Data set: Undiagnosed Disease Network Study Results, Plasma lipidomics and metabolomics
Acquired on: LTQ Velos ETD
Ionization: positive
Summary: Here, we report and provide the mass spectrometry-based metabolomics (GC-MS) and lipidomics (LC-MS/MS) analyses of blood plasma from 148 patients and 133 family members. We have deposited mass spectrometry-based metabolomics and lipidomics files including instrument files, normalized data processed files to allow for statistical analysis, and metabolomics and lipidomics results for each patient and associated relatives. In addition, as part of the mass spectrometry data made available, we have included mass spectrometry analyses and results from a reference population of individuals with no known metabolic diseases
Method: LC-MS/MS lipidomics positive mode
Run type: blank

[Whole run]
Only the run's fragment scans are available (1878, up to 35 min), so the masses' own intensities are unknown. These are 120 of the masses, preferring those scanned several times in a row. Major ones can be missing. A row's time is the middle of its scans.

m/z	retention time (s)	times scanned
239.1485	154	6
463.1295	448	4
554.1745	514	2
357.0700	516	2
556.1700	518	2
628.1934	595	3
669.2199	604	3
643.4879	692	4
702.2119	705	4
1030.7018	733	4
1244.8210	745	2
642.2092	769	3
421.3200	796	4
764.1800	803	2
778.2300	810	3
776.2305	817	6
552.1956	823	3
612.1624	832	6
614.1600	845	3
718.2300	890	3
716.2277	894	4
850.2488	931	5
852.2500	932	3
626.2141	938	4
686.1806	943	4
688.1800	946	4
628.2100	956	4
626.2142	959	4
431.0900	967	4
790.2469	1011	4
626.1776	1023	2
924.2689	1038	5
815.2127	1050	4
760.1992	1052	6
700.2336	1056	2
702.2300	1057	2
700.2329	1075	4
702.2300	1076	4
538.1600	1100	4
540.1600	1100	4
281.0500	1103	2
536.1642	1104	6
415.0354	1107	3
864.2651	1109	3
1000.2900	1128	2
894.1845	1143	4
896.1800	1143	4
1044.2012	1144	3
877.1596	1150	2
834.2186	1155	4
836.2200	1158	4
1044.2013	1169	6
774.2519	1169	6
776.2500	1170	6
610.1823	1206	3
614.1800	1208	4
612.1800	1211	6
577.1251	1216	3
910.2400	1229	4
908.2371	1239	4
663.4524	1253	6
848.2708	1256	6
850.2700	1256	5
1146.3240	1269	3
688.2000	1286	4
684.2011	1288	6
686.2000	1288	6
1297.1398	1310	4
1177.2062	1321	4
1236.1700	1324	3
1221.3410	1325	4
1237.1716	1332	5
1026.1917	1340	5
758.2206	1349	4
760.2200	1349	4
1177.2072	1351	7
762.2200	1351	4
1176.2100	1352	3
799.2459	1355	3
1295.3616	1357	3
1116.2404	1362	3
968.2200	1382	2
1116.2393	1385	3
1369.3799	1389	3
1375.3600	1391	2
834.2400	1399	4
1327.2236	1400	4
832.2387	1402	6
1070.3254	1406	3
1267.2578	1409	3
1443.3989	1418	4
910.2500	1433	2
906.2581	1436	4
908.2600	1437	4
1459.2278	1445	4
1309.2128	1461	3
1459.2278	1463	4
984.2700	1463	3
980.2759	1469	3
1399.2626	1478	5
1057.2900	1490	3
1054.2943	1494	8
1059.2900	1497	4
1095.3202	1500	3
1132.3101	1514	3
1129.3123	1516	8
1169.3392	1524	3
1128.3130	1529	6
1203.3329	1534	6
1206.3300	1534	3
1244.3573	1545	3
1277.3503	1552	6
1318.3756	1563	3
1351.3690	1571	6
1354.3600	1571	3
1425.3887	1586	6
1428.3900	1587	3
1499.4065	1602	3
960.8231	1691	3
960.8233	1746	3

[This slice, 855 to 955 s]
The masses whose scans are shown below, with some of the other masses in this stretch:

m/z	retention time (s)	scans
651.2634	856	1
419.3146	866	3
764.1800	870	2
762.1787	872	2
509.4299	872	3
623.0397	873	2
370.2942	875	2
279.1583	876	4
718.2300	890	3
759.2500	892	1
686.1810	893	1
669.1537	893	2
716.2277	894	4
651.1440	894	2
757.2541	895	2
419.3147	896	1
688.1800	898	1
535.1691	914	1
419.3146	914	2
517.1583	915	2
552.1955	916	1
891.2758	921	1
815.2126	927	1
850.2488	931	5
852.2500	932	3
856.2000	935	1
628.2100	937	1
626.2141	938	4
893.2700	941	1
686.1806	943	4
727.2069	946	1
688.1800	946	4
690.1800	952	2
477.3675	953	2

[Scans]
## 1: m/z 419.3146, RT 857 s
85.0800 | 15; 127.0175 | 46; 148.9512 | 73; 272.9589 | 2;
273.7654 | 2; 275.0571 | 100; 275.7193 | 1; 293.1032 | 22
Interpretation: Ion formula probably C26H43O4+. A better scan would help confirm this. Much of the strong signal is not assigned to this ion.

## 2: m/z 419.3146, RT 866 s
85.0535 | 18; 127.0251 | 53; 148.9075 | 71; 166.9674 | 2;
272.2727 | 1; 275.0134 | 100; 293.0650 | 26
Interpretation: The ion is C26H43O4+. A better scan would help confirm this. Much of the strong signal is not assigned to this ion.

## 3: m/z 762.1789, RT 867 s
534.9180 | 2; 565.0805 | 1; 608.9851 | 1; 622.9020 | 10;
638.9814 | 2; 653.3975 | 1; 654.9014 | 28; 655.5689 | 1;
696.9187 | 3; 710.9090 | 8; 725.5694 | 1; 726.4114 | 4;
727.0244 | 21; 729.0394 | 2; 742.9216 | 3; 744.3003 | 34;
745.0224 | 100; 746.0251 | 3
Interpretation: Likely siloxane background ion. A better scan would help confirm this.

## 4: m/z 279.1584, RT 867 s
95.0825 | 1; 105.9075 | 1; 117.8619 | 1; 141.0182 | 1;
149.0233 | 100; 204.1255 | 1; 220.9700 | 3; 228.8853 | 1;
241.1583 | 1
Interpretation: Likely formula C16H22O4 ([M+H]+, ion C16H23O4+).

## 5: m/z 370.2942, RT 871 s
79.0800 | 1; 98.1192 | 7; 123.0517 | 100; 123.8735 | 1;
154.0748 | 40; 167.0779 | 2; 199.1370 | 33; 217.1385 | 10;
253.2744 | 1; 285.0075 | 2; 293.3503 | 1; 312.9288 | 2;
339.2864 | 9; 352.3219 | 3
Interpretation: Ion formula probably C21H40NO4+. A better scan would help confirm this.

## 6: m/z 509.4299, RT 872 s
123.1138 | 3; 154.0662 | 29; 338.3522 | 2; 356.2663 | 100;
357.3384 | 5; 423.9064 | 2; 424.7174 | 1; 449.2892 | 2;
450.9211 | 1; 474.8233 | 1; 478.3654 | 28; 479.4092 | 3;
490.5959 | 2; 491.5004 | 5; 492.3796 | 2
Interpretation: Tentative formulas, best first: C30H57N2O4+, score 0.37. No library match.

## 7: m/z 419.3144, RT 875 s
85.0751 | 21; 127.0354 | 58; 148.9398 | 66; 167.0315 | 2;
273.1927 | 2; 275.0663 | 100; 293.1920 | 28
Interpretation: The ion is C26H43O4+. A better scan would help confirm this. Much of the strong signal is not assigned to this ion.

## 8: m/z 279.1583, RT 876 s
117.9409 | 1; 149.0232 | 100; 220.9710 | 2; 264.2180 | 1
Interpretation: Likely formula C16H22O4 ([M+H]+, ion C16H23O4+). Class: Benzene and substituted derivatives.
Ranked candidates for C16H22O4 [M+H]+:
- Octyl hydrogen phthalate, CCCCCCCCOC(=O)c1ccccc1C(=O)O, p=25%
- Diisobutyl phthalate, CC(C)COC(=O)c1ccccc1C(=O)OCC(C)C, p=6%
- Dibutyl phthalate, CCCCOC(=O)c1ccccc1C(=O)OCCCC, p=6%
- something else, p=63%

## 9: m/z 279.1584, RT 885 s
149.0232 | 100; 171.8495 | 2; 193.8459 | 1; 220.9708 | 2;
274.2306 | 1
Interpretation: Likely formula C16H22O4 ([M+H]+, ion C16H23O4+).
Ranked candidates for C16H22O4 [M+H]+:
- Dibutyl phthalate, CCCCOC(=O)c1ccccc1C(=O)OCCCC, p=26%
- Diisobutyl phthalate, CC(C)COC(=O)c1ccccc1C(=O)OCC(C)C, p=7%
- Octyl hydrogen phthalate, CCCCCCCCOC(=O)c1ccccc1C(=O)O, p=7%
- something else, p=60%

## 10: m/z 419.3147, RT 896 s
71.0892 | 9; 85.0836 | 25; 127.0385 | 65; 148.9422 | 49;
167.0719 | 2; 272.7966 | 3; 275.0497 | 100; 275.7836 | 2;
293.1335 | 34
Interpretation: The ion is C26H43O4+. A better scan would help confirm this. Much of the strong signal is not assigned to this ion.

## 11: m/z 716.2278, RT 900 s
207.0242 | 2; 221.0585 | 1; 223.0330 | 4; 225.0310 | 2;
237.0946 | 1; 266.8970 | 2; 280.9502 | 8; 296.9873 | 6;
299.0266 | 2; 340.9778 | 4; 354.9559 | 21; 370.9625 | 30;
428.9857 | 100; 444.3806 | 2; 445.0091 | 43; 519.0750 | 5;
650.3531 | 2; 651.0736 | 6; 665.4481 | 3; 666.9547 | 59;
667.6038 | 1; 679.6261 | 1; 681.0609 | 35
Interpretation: Likely siloxane background ion. A better scan would help confirm this.

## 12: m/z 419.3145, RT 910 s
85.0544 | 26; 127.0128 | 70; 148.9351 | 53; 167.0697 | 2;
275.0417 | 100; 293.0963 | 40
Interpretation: Ion formula probably C26H43O4+. A better scan would help confirm this. Much of the strong signal is not assigned to this ion.

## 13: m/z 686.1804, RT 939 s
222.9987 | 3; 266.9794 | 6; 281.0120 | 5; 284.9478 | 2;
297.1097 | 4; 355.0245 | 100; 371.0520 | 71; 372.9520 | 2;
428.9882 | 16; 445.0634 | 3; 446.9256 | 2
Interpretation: Likely siloxane background ion. A better scan would help confirm this.

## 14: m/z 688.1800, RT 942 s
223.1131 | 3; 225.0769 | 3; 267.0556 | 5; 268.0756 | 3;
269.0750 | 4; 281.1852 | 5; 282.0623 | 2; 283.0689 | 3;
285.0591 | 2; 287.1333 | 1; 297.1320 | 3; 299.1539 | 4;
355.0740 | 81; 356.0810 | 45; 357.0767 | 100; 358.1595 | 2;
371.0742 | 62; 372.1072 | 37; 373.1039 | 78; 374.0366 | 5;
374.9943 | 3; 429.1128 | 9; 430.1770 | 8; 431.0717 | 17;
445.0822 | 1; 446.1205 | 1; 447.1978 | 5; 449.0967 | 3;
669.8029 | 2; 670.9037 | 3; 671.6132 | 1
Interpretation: Likely siloxane background ion. A better scan would help confirm this.

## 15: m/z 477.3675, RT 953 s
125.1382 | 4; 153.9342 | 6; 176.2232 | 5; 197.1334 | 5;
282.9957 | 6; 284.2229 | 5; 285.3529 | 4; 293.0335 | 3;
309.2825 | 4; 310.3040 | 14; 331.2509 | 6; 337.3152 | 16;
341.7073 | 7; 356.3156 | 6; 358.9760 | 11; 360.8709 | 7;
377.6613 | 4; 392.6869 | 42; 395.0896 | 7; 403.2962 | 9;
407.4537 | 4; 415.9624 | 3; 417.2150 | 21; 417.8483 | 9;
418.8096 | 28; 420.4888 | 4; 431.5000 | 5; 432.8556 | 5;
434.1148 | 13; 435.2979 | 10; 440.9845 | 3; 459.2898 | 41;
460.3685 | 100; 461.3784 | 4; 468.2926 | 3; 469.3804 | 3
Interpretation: Peaks explained: 403.2962 C24H39N2O3+, 356.3156 C21H42NO3+, 284.2229 C16H30NO3+, 197.1334 C15H17+. Ion formula probably C28H49N2O4+.

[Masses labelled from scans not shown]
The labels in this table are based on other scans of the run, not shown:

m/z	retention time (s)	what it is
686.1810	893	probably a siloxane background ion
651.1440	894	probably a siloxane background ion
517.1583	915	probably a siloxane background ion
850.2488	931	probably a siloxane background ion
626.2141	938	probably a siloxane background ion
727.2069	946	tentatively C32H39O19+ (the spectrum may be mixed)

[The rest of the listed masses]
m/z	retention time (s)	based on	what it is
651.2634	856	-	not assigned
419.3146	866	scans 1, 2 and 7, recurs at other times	tentatively C26H43O4+ (the spectrum may be mixed) (perhaps background, or a peak's tail)
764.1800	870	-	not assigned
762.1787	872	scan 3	probably a siloxane background ion
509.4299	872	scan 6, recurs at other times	not assigned (perhaps background, or a peak's tail)
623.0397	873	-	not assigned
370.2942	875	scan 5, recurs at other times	tentatively C21H40NO4+ (perhaps background, or a peak's tail)
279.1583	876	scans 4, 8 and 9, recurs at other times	probably C16H22O4 [M+H]+ (perhaps background, or a peak's tail)
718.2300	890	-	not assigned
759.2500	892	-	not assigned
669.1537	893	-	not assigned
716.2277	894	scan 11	probably a siloxane background ion
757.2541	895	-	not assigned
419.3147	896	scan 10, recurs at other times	probably C26H43O4+ (the spectrum may be mixed) (perhaps background, or a peak's tail)
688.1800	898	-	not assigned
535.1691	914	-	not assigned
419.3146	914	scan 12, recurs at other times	tentatively C26H43O4+ (the spectrum may be mixed) (perhaps background, or a peak's tail)
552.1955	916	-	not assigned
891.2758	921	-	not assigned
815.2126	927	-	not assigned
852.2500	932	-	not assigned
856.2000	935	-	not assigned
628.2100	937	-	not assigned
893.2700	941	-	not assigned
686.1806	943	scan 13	probably a siloxane background ion
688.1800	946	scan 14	probably a siloxane background ion
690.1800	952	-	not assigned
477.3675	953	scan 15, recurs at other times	tentatively C28H49N2O4+ (perhaps background, or a peak's tail)